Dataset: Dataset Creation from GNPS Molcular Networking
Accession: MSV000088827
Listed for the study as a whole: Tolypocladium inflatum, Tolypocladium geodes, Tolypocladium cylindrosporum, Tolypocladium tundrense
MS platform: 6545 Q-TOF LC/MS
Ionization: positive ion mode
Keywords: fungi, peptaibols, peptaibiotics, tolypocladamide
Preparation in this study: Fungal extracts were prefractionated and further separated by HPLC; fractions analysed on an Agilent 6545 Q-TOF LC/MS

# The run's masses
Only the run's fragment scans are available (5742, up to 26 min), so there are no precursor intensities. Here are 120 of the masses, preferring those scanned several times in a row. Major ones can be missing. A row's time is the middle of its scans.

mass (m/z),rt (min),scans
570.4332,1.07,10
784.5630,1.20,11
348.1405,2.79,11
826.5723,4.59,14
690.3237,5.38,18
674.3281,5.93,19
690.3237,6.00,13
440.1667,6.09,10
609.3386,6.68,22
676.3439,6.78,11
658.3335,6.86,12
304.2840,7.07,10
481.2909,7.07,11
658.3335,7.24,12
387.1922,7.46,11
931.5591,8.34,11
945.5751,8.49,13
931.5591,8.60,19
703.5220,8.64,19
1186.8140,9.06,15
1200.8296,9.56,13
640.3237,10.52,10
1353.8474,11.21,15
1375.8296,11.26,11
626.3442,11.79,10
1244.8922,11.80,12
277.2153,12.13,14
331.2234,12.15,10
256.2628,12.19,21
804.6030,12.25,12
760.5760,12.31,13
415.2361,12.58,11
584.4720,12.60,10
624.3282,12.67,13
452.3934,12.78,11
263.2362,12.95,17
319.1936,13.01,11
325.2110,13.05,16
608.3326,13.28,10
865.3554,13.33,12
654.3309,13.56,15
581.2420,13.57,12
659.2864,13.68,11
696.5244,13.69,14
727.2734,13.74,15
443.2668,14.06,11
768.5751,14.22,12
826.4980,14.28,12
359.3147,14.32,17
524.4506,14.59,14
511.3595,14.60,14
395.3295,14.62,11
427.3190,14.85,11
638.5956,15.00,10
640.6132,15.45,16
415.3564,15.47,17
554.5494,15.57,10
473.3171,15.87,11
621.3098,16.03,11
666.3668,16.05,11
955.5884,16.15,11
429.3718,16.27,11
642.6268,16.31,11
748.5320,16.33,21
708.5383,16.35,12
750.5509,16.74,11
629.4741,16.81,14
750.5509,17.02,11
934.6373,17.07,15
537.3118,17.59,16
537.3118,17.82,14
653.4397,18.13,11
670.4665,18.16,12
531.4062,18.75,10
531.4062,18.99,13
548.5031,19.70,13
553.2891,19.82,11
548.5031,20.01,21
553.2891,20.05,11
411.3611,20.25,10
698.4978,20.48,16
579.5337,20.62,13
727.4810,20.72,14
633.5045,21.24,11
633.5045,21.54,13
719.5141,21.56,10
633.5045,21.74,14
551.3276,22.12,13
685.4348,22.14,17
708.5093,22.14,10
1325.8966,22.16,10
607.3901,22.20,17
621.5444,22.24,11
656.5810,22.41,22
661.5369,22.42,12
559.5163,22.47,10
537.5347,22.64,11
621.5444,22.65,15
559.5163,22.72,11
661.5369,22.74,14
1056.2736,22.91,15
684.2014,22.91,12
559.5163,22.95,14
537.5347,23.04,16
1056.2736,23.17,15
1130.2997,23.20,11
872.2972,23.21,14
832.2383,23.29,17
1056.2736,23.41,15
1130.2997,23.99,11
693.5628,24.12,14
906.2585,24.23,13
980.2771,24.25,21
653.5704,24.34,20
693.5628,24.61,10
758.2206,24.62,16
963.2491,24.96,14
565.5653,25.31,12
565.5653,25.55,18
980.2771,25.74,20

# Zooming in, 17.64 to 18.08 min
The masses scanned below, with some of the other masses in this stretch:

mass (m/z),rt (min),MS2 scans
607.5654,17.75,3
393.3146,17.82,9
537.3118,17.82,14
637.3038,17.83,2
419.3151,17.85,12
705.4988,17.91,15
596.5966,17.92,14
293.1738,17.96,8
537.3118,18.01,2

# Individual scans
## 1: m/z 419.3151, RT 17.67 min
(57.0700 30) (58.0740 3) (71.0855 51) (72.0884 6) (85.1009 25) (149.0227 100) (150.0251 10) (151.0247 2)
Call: Ranked ion formulas (unconfirmed): C26H43O4+, score 0.73. Top candidate: [M+H]+ of C26H42O4. Under C26H43O4+: assigned ions: 149.0227 C8H5O3+, 85.1009 C6H13+, 71.0855 C5H11+, 57.0700 C4H9+. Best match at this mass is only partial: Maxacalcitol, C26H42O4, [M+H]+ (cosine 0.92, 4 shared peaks).

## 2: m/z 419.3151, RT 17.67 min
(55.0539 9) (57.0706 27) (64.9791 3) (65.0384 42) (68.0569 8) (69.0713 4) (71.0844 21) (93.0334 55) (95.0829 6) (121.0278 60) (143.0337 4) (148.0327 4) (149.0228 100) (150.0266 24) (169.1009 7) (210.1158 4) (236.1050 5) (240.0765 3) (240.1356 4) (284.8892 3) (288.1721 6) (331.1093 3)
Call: C26H42O4, [M+H]+: Diisononyl phthalate or an isomer (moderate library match). CC(C)CCCCCCOC(=O)c1ccccc1C(=O)OCCCCCCC(C)C. Class: Benzenoids > Benzene and substituted derivatives.
Peak assignments: 57.0706 C4H9+ | 65.0384 C5H5+ | 71.0844 C5H11+ | 93.0334 C6H5O+ | 121.0278 C7H5O2+ | 149.0228 C8H5O3+

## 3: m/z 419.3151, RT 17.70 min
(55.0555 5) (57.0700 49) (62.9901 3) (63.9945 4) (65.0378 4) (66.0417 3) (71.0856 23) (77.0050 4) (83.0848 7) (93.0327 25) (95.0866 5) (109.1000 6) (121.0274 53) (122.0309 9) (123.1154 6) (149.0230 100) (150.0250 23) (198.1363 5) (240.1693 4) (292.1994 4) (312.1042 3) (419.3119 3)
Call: [M+H]+ of C26H42O4. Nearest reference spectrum Diisononyl phthalate, CC(C)CCCCCCOC(=O)c1ccccc1C(=O)OCCCCCCC(C)C; the fit is partial, so an isomer is as likely. Belongs to Benzene and substituted derivatives.
Peak assignments: 57.0700 C4H9+ | 65.0378 C5H5+ | 71.0856 C5H11+ | 93.0327 C6H5O+ | 121.0274 C7H5O2+ | 149.0230 C8H5O3+ | 419.3119 precursor

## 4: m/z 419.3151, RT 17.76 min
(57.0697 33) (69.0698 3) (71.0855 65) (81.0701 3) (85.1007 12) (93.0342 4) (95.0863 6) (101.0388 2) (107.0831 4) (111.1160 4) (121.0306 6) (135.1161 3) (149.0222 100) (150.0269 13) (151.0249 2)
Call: Diisononyl phthalate, C26H42O4, [M+H]+, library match (level 2). SMILES CC(C)CCCCCCOC(=O)c1ccccc1C(=O)OCCCCCCC(C)C Stereochemistry is not determined. (Benzenoids > Benzene and substituted derivatives).
Peak assignments: 57.0697 C4H9+ | 71.0855 C5H11+ | 85.1007 C6H13+ | 149.0222 C8H5O3+

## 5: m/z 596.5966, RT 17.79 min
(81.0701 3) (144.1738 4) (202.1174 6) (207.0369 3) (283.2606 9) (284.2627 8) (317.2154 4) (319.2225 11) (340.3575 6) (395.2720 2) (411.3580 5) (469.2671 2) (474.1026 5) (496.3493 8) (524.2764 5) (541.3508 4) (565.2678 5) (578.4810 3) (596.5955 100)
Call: The ion is C38H78NO3+. This scan alone may not settle the call.

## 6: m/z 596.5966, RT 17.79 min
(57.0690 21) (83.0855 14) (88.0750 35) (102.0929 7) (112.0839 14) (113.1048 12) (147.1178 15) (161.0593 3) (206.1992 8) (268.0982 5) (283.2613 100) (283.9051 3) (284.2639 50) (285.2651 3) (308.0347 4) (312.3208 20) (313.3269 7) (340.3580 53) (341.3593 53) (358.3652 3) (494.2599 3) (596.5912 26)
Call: The ion is C38H78NO3+. This scan alone may not settle the call. (p = 0.97).
Peak assignments: 57.0690 C4H9+ | 83.0855 C6H11+ | 283.2613 C18H35O2+ | 340.3580 C22H46NO+ | 596.5912 precursor

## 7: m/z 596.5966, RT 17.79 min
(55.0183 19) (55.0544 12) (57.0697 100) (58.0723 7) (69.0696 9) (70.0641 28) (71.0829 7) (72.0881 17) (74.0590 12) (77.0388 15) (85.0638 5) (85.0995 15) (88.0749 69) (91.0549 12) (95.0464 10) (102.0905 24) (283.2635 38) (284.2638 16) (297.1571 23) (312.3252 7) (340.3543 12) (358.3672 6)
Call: The ion is C38H78NO3+. (p = 0.99).
Peak assignments: 55.0183 C3H3O+ | 55.0544 C4H7+ | 57.0697 C4H9+ | 69.0696 C5H9+ | 77.0388 C6H5+ | 85.0638 C5H9O+ | 91.0549 C7H7+ | 283.2635 C18H35O2+ | 312.3252 C20H42NO+ | 358.3672 C22H48NO2+

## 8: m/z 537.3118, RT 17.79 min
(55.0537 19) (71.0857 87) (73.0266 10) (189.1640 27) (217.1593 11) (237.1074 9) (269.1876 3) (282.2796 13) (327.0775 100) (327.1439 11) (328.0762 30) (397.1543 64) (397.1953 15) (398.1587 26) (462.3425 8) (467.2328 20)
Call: Ion C33H46O4P+, likely [M+H]+ of C33H45O4P; structure open. (p = 0.92). Likely class: Organic phosphoric acids and derivatives. This scan alone may not settle the call.
Peak assignments: 55.0537 C4H7+ | 71.0857 C5H11+ | 189.1640 C14H21+ | 217.1593 C15H21O+ | 327.0775 C18H16O4P+ | 397.1543 C23H26O4P+ loss of C10H20 | 467.2328 C28H36O4P+ loss of C5H10
Ranked candidates for C33H45O4P [M+H]+: tris[4-(2-methylbutan-2-yl)phenyl] phosphate, CCC(C)(C)c1ccc(OP(=O)(Oc2ccc(C(C)(C)CC)cc2)Oc2ccc(C(C)(C)CC)cc2)cc1, p=0.35 | tris[2-(2-methylbutan-2-yl)phenyl] phosphate, CCC(C)(C)c1ccccc1OP(=O)(Oc1ccccc1C(C)(C)CC)Oc1ccccc1C(C)(C)CC, p=0.13 | other, p=0.52

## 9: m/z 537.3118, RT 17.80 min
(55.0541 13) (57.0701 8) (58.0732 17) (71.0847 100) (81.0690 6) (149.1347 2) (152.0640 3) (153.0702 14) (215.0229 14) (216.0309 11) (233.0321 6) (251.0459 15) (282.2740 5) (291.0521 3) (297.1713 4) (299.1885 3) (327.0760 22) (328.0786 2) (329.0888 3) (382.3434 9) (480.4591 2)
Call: Ion C33H46O4P+, likely [M+H]+ of C33H45O4P; structure open. (p = 0.92). Likely class: Organic phosphoric acids and derivatives. This scan alone may not settle the call.
Peak assignments: 55.0541 C4H7+ | 57.0701 C4H9+ | 71.0847 C5H11+ | 81.0690 C6H9+ | 153.0702 C12H9+ | 251.0459 C12H12O4P+ | 327.0760 C18H16O4P+
Ranked candidates for C33H45O4P [M+H]+: tris[4-(2-methylbutan-2-yl)phenyl] phosphate, CCC(C)(C)c1ccc(OP(=O)(Oc2ccc(C(C)(C)CC)cc2)Oc2ccc(C(C)(C)CC)cc2)cc1, p=0.35 | tris[2-(2-methylbutan-2-yl)phenyl] phosphate, CCC(C)(C)c1ccccc1OP(=O)(Oc1ccccc1C(C)(C)CC)Oc1ccccc1C(C)(C)CC, p=0.13 | other, p=0.52

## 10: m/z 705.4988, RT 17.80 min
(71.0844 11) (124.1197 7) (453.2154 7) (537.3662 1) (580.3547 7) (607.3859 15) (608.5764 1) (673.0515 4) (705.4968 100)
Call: Best ion formula, uncertain: C45H70O4P+. This scan alone may not settle the call.

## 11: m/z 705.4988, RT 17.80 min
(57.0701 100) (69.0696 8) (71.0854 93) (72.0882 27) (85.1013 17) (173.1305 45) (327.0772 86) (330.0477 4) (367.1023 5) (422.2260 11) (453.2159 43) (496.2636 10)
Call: Best ion formula, uncertain: C45H70O4P+. This scan alone may not settle the call. (p = 0.71).
Peak assignments: 57.0701 C4H9+ | 69.0696 C5H9+ | 71.0854 C5H11+ | 85.1013 C6H13+ | 327.0772 C18H16O4P+ | 453.2159 C27H34O4P+
Ranked candidates for C45H69O4P [M+H]+: tris(4-nonylphenyl) phosphate, CCCCCCCCCc1ccc(OP(=O)(Oc2ccc(CCCCCCCCC)cc2)Oc2ccc(CCCCCCCCC)cc2)cc1, p=0.05 | tris(2-nonylphenyl) phosphate, CCCCCCCCCc1ccccc1OP(=O)(Oc1ccccc1CCCCCCCCC)Oc1ccccc1CCCCCCCCC, p=0.05 | other, p=0.90

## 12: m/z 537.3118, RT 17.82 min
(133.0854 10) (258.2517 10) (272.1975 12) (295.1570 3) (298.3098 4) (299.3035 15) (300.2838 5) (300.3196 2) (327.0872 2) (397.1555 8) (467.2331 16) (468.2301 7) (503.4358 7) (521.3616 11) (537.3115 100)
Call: Best ion formula, uncertain: C33H46O4P+. This scan alone may not settle the call.

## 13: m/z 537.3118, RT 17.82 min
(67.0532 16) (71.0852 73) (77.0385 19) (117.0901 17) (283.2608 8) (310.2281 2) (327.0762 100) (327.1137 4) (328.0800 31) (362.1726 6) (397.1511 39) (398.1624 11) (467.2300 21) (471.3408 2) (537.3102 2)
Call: Ion C33H46O4P+, likely [M+H]+ of C33H45O4P; structure open. (p = 0.92). Likely class: Organic phosphoric acids and derivatives. This scan alone may not settle the call.
Peak assignments: 67.0532 C5H7+ | 71.0852 C5H11+ | 77.0385 C6H5+ | 327.0762 C18H16O4P+ | 327.1137 C19H20O3P+ | 398.1624 C23H27O4P+• | 537.3102 precursor
Ranked candidates for C33H45O4P [M+H]+: tris[4-(2-methylbutan-2-yl)phenyl] phosphate, CCC(C)(C)c1ccc(OP(=O)(Oc2ccc(C(C)(C)CC)cc2)Oc2ccc(C(C)(C)CC)cc2)cc1, p=0.35 | tris[2-(2-methylbutan-2-yl)phenyl] phosphate, CCC(C)(C)c1ccccc1OP(=O)(Oc1ccccc1C(C)(C)CC)Oc1ccccc1C(C)(C)CC, p=0.13 | other, p=0.52

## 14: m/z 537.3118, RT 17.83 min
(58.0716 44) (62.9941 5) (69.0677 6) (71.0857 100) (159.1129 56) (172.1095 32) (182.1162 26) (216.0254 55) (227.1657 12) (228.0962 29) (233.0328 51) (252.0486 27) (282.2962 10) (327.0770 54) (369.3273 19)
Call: Best ion formula, uncertain: C33H46O4P+. This scan alone may not settle the call. Much of the strong signal is not assigned to this ion.

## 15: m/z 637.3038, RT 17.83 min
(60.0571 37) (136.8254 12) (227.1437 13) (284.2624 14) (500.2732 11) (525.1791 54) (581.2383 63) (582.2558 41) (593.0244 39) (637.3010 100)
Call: Tentatively CC(C)c1c(C(=O)Nc2ccccc2)c(-c2ccccc2)c(-c2ccc(F)cc2)n1CCC(O)CC(O)CC(=O)OC(C)(C)C (C37H43FN2O5, [M+Na]+). (p = 0.53).
Peak assignments: 525.1791 C29H27FN2NaO5+ loss of C8H16 | 581.2383 C33H35FN2NaO5+ loss of C4H8 | 637.3010 precursor
Ranked candidates for C37H43FN2O5 [M+Na]+: CC(C)c1c(C(=O)Nc2ccccc2)c(-c2ccccc2)c(-c2ccc(F)cc2)n1CCC(O)CC(O)CC(=O)OC(C)(C)C, p=0.53 | other, p=0.47

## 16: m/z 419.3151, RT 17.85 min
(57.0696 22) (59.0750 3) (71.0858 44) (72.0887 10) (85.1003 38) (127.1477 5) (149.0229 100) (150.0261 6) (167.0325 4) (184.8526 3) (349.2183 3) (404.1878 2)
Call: Ranked ion formulas (unconfirmed): C26H43O4+, score 0.80. Top candidate: [M+H]+ of C26H42O4. Under C26H43O4+: assigned ions: 149.0229 C8H5O3+, 127.1477 C9H19+, 85.1003 C6H13+, 71.0858 C5H11+, 57.0696 C4H9+. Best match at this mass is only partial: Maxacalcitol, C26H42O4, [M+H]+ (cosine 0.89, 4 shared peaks).

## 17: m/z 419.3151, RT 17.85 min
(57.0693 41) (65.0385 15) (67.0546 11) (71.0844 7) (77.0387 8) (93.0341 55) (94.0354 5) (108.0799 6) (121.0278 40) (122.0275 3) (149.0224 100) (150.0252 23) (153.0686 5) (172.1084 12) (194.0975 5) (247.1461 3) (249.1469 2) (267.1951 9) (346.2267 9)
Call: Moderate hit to Diisononyl phthalate, CC(C)CCCCCCOC(=O)c1ccccc1C(=O)OCCCCCCC(C)C; C26H42O4 as [M+H]+. The formula is firmer than the structure. Class: Benzenoids > Benzene and substituted derivatives.
Peak assignments: 57.0693 C4H9+ | 65.0385 C5H5+ | 71.0844 C5H11+ | 93.0341 C6H5O+ | 121.0278 C7H5O2+ | 149.0224 C8H5O3+

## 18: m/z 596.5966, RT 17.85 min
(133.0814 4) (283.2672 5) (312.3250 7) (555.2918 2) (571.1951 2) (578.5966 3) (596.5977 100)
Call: Best ion formula, uncertain: C38H78NO3+.

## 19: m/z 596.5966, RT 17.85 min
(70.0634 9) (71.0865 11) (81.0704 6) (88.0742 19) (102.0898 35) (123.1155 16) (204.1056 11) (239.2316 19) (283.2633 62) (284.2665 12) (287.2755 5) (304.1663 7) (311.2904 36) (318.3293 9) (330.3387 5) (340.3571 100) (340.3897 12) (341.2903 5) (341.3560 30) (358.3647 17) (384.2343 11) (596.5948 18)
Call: The ion is C38H78NO3+. This scan alone may not settle the call.

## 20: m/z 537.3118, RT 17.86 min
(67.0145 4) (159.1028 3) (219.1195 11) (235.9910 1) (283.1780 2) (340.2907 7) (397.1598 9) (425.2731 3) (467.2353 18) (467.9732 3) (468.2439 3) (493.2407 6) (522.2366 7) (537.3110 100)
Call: Best ion formula, uncertain: C33H46O4P+. This scan alone may not settle the call.

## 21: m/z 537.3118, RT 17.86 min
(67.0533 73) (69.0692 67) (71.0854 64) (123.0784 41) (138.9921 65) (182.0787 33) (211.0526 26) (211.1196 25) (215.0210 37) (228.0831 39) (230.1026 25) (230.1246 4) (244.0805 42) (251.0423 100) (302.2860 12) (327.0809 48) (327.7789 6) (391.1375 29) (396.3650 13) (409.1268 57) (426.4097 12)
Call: The ion is C33H46O4P+. This scan alone may not settle the call. Much of the strong signal is not assigned to this ion.

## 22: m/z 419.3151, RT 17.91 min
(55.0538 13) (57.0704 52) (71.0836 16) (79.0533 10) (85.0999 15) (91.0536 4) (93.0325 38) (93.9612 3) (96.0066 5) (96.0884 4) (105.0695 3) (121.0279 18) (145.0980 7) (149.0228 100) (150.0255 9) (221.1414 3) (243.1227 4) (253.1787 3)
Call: Tentative: Diisononyl phthalate (C26H42O4, [M+H]+), CC(C)CCCCCCOC(=O)c1ccccc1C(=O)OCCCCCCC(C)C, or a close isomer. (Benzenoids / Benzene and substituted derivatives).
Peak assignments: 57.0704 C4H9+ | 93.0325 C6H5O+ | 121.0279 C7H5O2+ | 149.0228 C8H5O3+

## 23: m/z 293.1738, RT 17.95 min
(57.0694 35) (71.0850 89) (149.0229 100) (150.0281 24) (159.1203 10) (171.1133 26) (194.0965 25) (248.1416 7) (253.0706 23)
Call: Ion C17H25O4+, likely [M+H]+ of C17H24O4; structure open. (p = 0.91). Likely class: Benzene and substituted derivatives.
Peak assignments: 57.0694 C4H9+ | 71.0850 C5H11+ | 149.0229 C8H5O3+ loss of C9H20O
Ranked candidates for C17H24O4 [M+H]+: monoisononyl phthalate, CC(C)CCCCCCOC(=O)c1ccccc1C(=O)O, p=0.12 | 2-nonoxycarbonylbenzoic acid, CCCCCCCCCOC(=O)c1ccccc1C(=O)O, p=0.04 | other, p=0.84

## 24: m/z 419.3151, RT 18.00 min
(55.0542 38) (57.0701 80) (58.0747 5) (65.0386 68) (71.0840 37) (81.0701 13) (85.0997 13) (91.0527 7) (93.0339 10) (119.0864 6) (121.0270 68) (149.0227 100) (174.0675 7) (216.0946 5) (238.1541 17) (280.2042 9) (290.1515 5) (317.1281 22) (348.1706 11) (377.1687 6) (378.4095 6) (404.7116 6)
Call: Tentatively Diisononyl phthalate, CC(C)CCCCCCOC(=O)c1ccccc1C(=O)OCCCCCCC(C)C or a related isomer (C26H42O4, [M+H]+). (p = 0.57). Likely class: Benzene and substituted derivatives.
Peak assignments: 55.0542 C4H7+ | 57.0701 C4H9+ | 65.0386 C5H5+ | 81.0701 C6H9+ | 93.0339 C6H5O+ | 119.0864 C9H11+ | 149.0227 C8H5O3+

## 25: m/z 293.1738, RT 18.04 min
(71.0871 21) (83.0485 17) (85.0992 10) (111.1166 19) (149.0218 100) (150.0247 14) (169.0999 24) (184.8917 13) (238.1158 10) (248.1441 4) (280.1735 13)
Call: Best ion formula, uncertain: C17H25O4+. This scan alone may not settle the call. Much of the strong signal is not assigned to this ion.

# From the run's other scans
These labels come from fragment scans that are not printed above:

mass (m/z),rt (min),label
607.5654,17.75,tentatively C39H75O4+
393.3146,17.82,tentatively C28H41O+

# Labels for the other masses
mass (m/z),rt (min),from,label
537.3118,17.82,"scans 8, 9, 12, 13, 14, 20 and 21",probably C33H45O4P [M+H]+
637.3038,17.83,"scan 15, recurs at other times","tentatively CC(C)c1c(C(=O)Nc2ccccc2)c(-c2ccccc2)c(-c2ccc(F)cc2)n1CCC(O)CC(O)CC(=O)OC(C)(C)C, C37H43FN2O5 [M+Na]+ (perhaps background, or a peak's tail)"
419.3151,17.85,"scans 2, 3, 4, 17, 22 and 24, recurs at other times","putatively Diisononyl phthalate or an isomer, C26H42O4 [M+H]+, usually a lab contaminant (perhaps background, or a peak's tail)"
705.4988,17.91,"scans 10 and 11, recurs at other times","tentatively C45H70O4P+ (perhaps background, or a peak's tail)"
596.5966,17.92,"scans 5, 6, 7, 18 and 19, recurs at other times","probably C38H78NO3+ (perhaps background, or a peak's tail)"
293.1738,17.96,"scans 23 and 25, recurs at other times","probably C17H24O4 [M+H]+ (perhaps background, or a peak's tail)"
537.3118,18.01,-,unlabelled